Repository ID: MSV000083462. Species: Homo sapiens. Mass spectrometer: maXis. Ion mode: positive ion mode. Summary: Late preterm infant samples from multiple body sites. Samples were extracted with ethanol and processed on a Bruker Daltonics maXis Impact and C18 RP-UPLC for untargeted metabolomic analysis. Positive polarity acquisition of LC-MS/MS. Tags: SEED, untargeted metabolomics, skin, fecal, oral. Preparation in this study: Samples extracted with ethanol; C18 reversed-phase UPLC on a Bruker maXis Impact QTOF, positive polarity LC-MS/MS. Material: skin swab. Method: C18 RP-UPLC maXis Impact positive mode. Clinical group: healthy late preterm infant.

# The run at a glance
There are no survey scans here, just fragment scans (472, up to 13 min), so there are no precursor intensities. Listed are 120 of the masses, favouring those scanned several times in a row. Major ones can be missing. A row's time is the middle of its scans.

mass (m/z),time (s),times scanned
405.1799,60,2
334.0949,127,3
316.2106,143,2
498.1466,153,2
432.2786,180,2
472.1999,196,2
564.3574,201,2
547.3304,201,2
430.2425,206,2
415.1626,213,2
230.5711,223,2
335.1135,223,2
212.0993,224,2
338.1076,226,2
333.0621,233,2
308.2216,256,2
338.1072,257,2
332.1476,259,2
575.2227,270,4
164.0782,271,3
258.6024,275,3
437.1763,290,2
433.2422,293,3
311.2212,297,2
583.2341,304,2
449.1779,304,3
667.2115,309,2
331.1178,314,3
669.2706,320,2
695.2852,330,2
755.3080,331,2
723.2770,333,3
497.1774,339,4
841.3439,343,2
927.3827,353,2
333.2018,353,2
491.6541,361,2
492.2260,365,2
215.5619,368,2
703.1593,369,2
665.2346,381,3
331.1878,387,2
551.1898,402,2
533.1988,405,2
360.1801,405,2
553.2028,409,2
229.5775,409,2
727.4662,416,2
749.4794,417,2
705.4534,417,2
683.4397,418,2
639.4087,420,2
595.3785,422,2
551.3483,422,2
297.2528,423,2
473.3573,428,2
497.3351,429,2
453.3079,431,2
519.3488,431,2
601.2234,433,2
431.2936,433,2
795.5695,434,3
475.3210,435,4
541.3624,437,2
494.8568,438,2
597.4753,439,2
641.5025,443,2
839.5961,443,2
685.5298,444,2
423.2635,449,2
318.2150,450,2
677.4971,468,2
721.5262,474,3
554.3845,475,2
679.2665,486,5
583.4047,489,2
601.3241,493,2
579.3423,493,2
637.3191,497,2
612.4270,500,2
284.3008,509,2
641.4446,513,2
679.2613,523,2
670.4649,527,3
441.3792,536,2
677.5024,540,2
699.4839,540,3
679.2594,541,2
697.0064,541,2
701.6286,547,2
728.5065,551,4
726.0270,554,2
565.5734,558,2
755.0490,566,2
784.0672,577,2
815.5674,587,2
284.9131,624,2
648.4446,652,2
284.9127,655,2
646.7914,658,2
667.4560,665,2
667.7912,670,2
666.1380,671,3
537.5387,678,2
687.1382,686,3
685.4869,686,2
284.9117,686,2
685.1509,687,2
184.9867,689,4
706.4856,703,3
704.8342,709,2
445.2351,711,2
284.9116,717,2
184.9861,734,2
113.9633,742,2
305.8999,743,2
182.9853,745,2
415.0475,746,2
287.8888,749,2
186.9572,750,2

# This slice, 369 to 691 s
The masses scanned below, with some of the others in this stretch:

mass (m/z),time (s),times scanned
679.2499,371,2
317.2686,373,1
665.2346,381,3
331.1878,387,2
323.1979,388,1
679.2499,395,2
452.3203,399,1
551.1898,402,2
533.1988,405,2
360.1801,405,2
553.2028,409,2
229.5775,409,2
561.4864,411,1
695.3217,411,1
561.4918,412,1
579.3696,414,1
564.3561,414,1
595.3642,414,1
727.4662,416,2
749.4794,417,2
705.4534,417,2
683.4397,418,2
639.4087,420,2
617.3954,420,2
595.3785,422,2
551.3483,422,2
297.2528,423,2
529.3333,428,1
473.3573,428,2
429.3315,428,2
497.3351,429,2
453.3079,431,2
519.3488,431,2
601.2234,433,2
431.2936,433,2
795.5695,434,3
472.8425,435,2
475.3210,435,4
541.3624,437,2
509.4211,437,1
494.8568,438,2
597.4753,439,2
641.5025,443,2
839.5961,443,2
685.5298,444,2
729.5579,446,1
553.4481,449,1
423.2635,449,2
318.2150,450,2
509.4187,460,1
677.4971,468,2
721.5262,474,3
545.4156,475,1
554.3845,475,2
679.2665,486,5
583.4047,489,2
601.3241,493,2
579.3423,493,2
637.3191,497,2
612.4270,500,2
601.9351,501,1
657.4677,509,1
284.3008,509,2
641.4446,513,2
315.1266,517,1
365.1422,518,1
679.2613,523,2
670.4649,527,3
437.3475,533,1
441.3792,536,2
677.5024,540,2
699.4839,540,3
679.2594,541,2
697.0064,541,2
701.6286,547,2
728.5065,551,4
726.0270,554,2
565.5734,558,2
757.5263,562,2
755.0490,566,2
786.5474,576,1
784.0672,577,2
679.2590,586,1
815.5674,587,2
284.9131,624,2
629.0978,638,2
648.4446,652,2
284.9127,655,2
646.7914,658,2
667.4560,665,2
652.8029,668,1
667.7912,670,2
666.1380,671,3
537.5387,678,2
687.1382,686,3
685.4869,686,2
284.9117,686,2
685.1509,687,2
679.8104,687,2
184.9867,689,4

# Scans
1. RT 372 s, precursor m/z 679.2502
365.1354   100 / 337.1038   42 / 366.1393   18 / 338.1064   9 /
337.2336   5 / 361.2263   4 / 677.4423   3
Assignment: C38H40NaO10+; most likely C19H20O5 as [2M+Na]+. No structure assigned. This ion alone may not settle the call.

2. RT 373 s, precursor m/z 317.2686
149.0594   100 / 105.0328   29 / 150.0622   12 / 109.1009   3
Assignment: C18H37O4+; most likely C18H36O4 as [M+H]+. No structure assigned.

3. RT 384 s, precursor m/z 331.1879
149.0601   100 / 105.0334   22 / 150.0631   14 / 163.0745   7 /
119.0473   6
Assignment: [M+Na]+ of C18H28O4; best candidate, uncertain: 2-(2-heptoxyethoxy)ethyl benzoate, CCCCCCCOCCOCCOC(=O)c1ccccc1.
Fragment ions:
  149.0601 C9H9O2+
  119.0473 C6H8NaO+
  105.0334 C7H5O+
Candidates for C18H28O4 [M+Na]+, with the chance of each:
  2-(2-heptoxyethoxy)ethyl benzoate, CCCCCCCOCCOCCOC(=O)c1ccccc1 0.58
  something else 0.42

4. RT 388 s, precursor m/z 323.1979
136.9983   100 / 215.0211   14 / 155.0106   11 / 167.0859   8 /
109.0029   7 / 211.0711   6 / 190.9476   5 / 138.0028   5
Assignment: Likely butyl 3-dibutoxyphosphorylpropanoate, CCCCOC(=O)CCP(=O)(OCCCC)OCCCC (C15H31O5P, [M+H]+).
Fragment ions:
  211.0711 C7H16O5P+
  155.0106 C3H8O5P+
  136.9983 C3H6O4P+
Candidates for C15H31O5P [M+H]+, with the chance of each:
  butyl 3-dibutoxyphosphorylpropanoate, CCCCOC(=O)CCP(=O)(OCCCC)OCCCC 0.71
  something else 0.29

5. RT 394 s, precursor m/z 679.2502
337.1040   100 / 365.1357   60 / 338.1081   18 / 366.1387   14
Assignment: C38H40NaO10+; most likely C19H20O5 as [2M+Na]+. No structure assigned. This ion alone may not settle the call.

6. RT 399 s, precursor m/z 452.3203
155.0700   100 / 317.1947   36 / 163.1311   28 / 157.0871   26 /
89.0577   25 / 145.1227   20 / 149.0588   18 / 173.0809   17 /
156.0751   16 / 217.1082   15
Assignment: [M+NH4]+ of C22H42O8; best candidate, uncertain: Bis[2-(2-butoxyethoxy)ethyl] hexandioate, CCCCOCCOCCOC(=O)CCCCC(=O)OCCOCCOCCCC.
Fragment ions:
  217.1082 C10H17O5+
  173.0809 C8H13O4+
  157.0871 C8H13O3+
  155.0700 C8H11O3+
  149.0588 C9H9O2+
  145.1227 C8H17O2+
Candidates for C22H42O8 [M+NH4]+, with the chance of each:
  Bis[2-(2-butoxyethoxy)ethyl] hexandioate, CCCCOCCOCCOC(=O)CCCCC(=O)OCCOCCOCCCC 0.66
  bis[2-[2-(2-methylpropoxy)ethoxy]ethyl] hexanedioate, CC(C)COCCOCCOC(=O)CCCCC(=O)OCCOCCOCC(C)C 0.05
  something else 0.29

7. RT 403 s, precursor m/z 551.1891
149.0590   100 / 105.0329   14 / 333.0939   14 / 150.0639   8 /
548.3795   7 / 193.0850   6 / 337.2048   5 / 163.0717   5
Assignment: C30H31O10+; most likely C30H30O10 as [M+H]+. No structure assigned.
Fragment ions:
  333.0939 C17H17O7+
  193.0850 C11H13O3+
  149.0590 C9H9O2+
  105.0329 C7H5O+
Candidates for C30H30O10 [M+H]+, with the chance of each:
  O=C(OCCOCCOC(=O)c1ccccc1C(=O)OCCOCCOC(=O)c1ccccc1)c1ccccc1 (in silico) 0.19
  something else 0.81

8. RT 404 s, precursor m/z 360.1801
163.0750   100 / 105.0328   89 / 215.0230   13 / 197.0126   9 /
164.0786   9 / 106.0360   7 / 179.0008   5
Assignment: [M+NH4]+ of C20H22O5; best candidate, uncertain: Di(propylene glycol) dibenzoate, CC(COCC(C)OC(=O)c1ccccc1)OC(=O)c1ccccc1. Class: Benzene and substituted derivatives.
Fragment ions:
  163.0750 C10H11O2+
  105.0328 C7H5O+
Candidates for C20H22O5 [M+NH4]+, with the chance of each:
  Di(propylene glycol) dibenzoate, CC(COCC(C)OC(=O)c1ccccc1)OC(=O)c1ccccc1 0.62
  2-(2-benzoyloxypropoxy)propyl benzoate, CC(COC(=O)c1ccccc1)OCC(C)OC(=O)c1ccccc1 0.14
  2-(1-benzoyloxypropan-2-yloxy)propyl benzoate, CC(COC(=O)c1ccccc1)OC(C)COC(=O)c1ccccc1 0.06
  3-(3-benzoyloxypropoxy)propyl benzoate, O=C(OCCCOCCCOC(=O)c1ccccc1)c1ccccc1 0.04
  something else 0.14

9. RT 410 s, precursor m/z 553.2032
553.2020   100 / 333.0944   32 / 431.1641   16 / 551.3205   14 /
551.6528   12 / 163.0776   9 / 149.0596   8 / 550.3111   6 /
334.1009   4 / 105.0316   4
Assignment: Best ion formula, uncertain: C28H34NaO10+. This scan alone may not settle the call.
Fragment ions:
  553.2020 precursor
  431.1641 C21H28NaO8+
  149.0596 C9H9O2+
  105.0316 C5H6NaO+

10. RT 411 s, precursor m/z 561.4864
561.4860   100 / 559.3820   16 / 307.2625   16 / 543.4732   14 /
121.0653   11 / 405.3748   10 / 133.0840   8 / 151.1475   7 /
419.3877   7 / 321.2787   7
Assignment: Ion formula C36H65O4+; adduct and structure open. Class: Fatty Acyls.
Fragment ions:
  561.4860 precursor
  543.4732 C36H63O3+
  419.3877 C28H51O2+
  405.3748 C27H49O2+
  321.2787 C21H37O2+
  307.2625 C20H35O2+
  151.1475 C11H19+
  121.0653 C8H9O+

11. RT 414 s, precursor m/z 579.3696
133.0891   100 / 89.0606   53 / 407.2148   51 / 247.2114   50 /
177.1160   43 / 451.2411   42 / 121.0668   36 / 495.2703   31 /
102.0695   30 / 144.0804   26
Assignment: Small ions: 89.0606 C4H9O2+. Often a marker: 89.0606 (polyethylene glycol unit); isomers are possible.

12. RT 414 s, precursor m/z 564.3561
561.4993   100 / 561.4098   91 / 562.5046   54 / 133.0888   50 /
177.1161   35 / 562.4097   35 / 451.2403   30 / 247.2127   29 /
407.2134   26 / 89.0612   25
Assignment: Small ions: 89.0612 C4H9O2+. Often a marker: 89.0612 (polyethylene glycol unit); isomers are possible.

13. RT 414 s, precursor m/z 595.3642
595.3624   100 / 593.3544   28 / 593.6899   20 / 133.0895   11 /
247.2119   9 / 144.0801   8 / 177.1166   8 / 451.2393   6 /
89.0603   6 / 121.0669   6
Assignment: Small ions: 89.0603 C4H9O2+. Often a marker: 89.0603 (polyethylene glycol unit); isomers are possible.

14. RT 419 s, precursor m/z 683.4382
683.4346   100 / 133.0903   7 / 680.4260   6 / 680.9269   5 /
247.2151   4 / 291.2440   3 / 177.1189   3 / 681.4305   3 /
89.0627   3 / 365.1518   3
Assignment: Best ion formula, uncertain: C35H64NaO11+. This scan alone may not settle the call.

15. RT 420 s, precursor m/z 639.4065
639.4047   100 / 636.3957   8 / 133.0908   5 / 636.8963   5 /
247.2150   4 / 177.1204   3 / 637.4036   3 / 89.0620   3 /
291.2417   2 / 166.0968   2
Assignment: Best ion formula, uncertain: C33H60NaO10+. This scan alone may not settle the call.

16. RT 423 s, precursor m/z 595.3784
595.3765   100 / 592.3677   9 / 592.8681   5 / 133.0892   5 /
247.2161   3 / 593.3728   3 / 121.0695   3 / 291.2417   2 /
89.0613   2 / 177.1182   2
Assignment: Best ion formula, uncertain: C31H56NaO9+. This scan alone may not settle the call.

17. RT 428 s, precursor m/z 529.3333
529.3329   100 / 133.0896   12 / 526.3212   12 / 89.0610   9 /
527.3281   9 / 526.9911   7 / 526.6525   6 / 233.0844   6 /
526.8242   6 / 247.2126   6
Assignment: Best ion formula, uncertain: C26H51NaO7P+. This ion alone may not settle the call.

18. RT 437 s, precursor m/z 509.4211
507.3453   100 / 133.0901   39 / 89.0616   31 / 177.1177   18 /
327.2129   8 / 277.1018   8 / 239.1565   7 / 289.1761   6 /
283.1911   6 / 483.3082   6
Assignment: Small ions: 89.0616 C4H9O2+. Often a marker: 89.0616 (polyethylene glycol unit); isomers are possible.

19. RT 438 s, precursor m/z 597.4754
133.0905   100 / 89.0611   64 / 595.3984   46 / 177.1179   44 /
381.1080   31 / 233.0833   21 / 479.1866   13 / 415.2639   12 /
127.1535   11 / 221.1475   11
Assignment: Small ions: 89.0611 C4H9O2+. Often a marker: 89.0611 (polyethylene glycol unit); isomers are possible.

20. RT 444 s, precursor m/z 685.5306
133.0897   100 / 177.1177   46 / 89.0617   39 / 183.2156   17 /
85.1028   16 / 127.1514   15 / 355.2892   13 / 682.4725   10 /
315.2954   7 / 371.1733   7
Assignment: Small ions: 89.0617 C4H9O2+, 85.1028 C6H13+. Often a marker: 89.0617 (polyethylene glycol unit); isomers are possible.

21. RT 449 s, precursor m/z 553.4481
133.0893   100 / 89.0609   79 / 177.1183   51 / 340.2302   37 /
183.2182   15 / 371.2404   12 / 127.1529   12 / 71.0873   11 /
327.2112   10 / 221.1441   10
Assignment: Best ion formula, uncertain: C28H61N2O8+. This ion alone may not settle the call.
Fragment ions:
  371.2404 C15H35N2O8+
  340.2302 C15H34NO7+
  327.2112 C13H31N2O7+
  71.0873 C5H11+

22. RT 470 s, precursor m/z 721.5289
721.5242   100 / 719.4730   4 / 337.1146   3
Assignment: Best ion formula, uncertain: C40H74NaO9+. This ion alone may not settle the call.

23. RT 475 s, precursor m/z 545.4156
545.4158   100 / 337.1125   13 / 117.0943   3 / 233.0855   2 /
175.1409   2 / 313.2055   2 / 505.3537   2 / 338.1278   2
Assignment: Best ion formula, uncertain: C32H58NaO5+. This ion alone may not settle the call.

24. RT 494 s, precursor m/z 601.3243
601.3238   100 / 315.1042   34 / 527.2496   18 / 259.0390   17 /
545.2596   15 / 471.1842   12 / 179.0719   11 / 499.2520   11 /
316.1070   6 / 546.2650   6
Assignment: Mass differences fit C4H8 to 545.2596. Ranked ion formulas (unconfirmed): C30H49O12+, score 0.18.

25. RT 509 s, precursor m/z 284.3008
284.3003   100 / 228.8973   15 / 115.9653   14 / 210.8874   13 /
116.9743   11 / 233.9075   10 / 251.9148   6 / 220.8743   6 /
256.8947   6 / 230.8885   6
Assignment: Likely inorganic or metal-containing ion. This scan alone may not settle the call.

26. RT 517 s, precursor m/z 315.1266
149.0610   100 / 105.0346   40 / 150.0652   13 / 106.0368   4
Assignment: [M+H]+ of C18H18O5; probably Diethylene glycol dibenzoate, O=C(OCCOCCOC(=O)c1ccccc1)c1ccccc1 or a near isomer.
Fragment ions:
  149.0610 C9H9O2+
  105.0346 C7H5O+
Candidates for C18H18O5 [M+H]+, with the chance of each:
  Diethylene glycol dibenzoate, O=C(OCCOCCOC(=O)c1ccccc1)c1ccccc1 0.45
  something else 0.55

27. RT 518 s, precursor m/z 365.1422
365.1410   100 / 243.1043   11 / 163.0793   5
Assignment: Best ion formula, uncertain: C22H21O5+. Possibly formed in the source.
Fragment ions:
  365.1410 precursor
  243.1043 C15H15O3+

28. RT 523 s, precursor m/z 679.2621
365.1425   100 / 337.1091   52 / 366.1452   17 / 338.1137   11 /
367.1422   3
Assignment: Ranked ion formulas (unconfirmed): C33H43O15+, score 0.33.

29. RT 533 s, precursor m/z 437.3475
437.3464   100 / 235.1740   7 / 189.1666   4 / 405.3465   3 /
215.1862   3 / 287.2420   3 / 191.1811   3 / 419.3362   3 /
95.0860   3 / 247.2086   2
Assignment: Ion formula C30H45O2+; adduct and structure open. This scan alone may not settle the call.

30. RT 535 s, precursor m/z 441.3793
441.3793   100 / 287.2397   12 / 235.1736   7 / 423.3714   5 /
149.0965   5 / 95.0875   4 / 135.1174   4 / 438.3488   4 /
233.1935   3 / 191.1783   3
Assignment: Mass differences fit H2O to 423.3714. Small ions: 95.0875 C7H11+.

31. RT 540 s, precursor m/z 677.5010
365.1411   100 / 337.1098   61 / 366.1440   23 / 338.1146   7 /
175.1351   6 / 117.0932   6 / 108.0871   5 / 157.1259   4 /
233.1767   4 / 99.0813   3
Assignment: Best ion formula, uncertain: C37H70N2NaO7+. This scan alone may not settle the call.

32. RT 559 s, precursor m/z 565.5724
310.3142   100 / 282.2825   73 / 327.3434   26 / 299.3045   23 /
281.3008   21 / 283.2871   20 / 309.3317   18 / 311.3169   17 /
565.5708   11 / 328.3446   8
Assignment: [M+H]+ of C36H72N2O2; probably N-[2-(hexadecanoylamino)ethyl]octadecanamide, CCCCCCCCCCCCCCCCCC(=O)NCCNC(=O)CCCCCCCCCCCCCCC or a near isomer. Class: Fatty Acyls.
Fragment ions:
  565.5708 precursor
  310.3142 C20H40NO+
  299.3045 C18H39N2O+
  282.2825 C18H36NO+

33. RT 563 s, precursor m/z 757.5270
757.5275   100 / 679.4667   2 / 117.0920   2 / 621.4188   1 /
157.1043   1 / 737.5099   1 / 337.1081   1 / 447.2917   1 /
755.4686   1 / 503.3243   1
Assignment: Best ion formula, uncertain: C42H75N2NaO6P+. This ion alone may not settle the call.
Fragment ions:
  757.5275 precursor
  117.0920 C6H13O2+

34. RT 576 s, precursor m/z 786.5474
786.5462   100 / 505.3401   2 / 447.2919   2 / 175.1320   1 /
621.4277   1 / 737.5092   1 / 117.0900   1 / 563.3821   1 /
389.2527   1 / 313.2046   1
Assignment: A weak lead: PC O-36:6, C44H78NO7P, [M+Na]+. This ion alone may not settle the call.
Fragment ions:
  786.5462 precursor
  175.1320 C9H19O3+
  117.0900 C6H13O2+

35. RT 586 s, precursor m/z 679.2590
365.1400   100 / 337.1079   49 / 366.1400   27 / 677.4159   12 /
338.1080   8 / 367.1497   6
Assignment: Ranked ion formulas (unconfirmed): C33H43O15+, score 0.26.

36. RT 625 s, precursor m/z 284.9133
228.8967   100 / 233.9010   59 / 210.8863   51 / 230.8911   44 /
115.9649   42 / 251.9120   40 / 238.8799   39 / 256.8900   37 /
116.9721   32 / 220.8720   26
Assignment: Likely inorganic or metal-containing ion.

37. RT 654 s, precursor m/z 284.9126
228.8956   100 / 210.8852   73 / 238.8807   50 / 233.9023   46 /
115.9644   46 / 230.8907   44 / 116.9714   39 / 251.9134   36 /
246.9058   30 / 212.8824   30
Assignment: Likely inorganic or metal-containing ion.

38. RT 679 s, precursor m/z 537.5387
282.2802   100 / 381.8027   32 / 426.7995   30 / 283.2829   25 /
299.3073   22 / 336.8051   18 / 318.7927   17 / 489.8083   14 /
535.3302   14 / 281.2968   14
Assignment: [M+H]+ of C34H68N2O2; a weak lead is N-[2-(hexadecanoylamino)ethyl]hexadecanamide, CCCCCCCCCCCCCCCC(=O)NCCNC(=O)CCCCCCCCCCCCCCC or something close to it. Much of the strong signal is not assigned to this ion.

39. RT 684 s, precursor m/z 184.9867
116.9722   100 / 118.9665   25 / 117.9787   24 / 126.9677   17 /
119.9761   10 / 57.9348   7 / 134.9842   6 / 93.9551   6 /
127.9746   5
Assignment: Likely inorganic or metal-containing ion.

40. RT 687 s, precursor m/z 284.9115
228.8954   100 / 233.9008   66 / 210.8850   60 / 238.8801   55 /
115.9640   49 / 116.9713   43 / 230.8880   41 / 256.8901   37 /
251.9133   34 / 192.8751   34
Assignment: Likely inorganic or metal-containing ion.

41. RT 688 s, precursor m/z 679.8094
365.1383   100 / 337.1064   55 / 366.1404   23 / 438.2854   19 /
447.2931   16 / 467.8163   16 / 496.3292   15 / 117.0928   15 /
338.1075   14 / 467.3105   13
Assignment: Small ions: 117.0928 C6H13O2+.

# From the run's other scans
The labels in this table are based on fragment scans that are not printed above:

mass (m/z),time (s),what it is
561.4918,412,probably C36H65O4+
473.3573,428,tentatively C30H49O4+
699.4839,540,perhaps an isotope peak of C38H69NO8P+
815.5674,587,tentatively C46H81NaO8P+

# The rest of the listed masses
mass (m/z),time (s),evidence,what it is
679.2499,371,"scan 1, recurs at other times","probably C19H20O5 [2M+Na]+ (perhaps background, or a peak's tail)"
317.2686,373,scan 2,probably C18H36O4 [M+H]+
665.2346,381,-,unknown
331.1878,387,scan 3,"tentatively 2-(2-heptoxyethoxy)ethyl benzoate, C18H28O4 [M+Na]+, usually a lab contaminant"
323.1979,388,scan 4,"likely butyl 3-dibutoxyphosphorylpropanoate, C15H31O5P [M+H]+, usually a lab contaminant"
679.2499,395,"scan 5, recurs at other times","probably C19H20O5 [2M+Na]+ (perhaps background, or a peak's tail)"
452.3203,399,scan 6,"tentatively Bis[2-(2-butoxyethoxy)ethyl] hexandioate, C22H42O8 [M+NH4]+, usually a lab contaminant"
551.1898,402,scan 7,probably C30H30O10 [M+H]+
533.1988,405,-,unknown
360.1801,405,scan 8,"tentatively Di(propylene glycol) dibenzoate, C20H22O5 [M+NH4]+, usually a lab contaminant"
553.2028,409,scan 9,tentatively C28H34NaO10+
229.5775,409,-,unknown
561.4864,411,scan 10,C36H65O4+
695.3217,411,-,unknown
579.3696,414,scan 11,unknown
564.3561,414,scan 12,unknown
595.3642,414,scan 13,unknown
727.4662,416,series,"probably an ethoxylated polymer, in a series with steps of C2H4O"
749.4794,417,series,"probably an ethoxylated polymer, in a series with steps of C2H4O"
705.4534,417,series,"probably an ethoxylated polymer, in a series with steps of C2H4O"
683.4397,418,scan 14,"tentatively C35H64NaO11+, in a PEG-type series, so probably a contaminant"
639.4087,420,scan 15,"tentatively C33H60NaO10+, in a PEG-type series, so probably a contaminant"
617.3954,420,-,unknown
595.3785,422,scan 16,"tentatively C31H56NaO9+, in a PEG-type series, so probably a contaminant"
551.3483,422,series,"probably an ethoxylated polymer, in a series with steps of C2H4O"
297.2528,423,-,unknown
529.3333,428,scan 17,tentatively C26H51NaO7P+
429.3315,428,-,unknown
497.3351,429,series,"probably an ethoxylated polymer, in a series with steps of C2H4O"
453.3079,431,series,"probably an ethoxylated polymer, in a series with steps of C2H4O"
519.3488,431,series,"probably an ethoxylated polymer, in a series with steps of C2H4O"
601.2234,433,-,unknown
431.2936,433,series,"probably an ethoxylated polymer, in a series with steps of C2H4O"
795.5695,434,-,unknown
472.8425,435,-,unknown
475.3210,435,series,"probably an ethoxylated polymer, in a series with steps of C2H4O"
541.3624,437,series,"probably an ethoxylated polymer, in a series with steps of C2H4O"
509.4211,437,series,"probably an ethoxylated polymer, in a series with steps of C2H4O"
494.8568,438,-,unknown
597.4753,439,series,"probably an ethoxylated polymer, in a series with steps of C2H4O"
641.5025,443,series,"probably an ethoxylated polymer, in a series with steps of C2H4O"
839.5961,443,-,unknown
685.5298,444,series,"probably an ethoxylated polymer, in a series with steps of C2H4O"
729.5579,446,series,"probably an ethoxylated polymer, in a series with steps of C2H4O"
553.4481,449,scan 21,tentatively C28H61N2O8+
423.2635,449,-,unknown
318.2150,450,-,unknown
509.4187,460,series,"probably an ethoxylated polymer, in a series with steps of C2H4O"
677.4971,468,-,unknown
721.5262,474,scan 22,tentatively C40H74NaO9+
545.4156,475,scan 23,tentatively C32H58NaO5+
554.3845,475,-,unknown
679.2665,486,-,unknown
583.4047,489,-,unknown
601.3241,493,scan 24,unknown
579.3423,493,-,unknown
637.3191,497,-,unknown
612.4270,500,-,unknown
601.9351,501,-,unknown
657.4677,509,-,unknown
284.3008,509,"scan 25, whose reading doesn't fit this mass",unknown
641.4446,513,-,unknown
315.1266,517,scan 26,"likely Diethylene glycol dibenzoate or an isomer, C18H18O5 [M+H]+, usually a lab contaminant"
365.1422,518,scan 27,tentatively C22H21O5+
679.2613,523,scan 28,unknown
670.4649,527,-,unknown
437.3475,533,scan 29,probably C30H45O2+
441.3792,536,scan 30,unknown
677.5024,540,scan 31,tentatively C37H70N2NaO7+
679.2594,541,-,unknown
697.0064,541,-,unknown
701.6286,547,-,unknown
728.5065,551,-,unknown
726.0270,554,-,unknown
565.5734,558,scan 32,"likely N-[2-(hexadecanoylamino)ethyl]octadecanamide or an isomer, C36H72N2O2 [M+H]+, usually a lab contaminant"
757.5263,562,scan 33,tentatively C42H75N2NaO6P+
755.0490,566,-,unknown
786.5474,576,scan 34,"tentatively PC O-36:6, C44H78NO7P [M+Na]+"
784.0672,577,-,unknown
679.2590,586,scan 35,unknown
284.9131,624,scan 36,probably an inorganic or metal-containing ion
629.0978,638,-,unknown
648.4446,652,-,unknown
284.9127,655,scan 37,probably an inorganic or metal-containing ion
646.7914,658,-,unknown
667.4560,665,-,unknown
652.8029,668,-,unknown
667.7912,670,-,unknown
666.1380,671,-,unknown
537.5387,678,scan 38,"tentatively N-[2-(hexadecanoylamino)ethyl]hexadecanamide or an isomer, C34H68N2O2 [M+H]+ (the spectrum may be mixed), usually a lab contaminant"
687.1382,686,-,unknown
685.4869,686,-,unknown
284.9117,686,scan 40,probably an inorganic or metal-containing ion
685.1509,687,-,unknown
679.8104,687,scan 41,unknown
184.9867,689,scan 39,probably an inorganic or metal-containing ion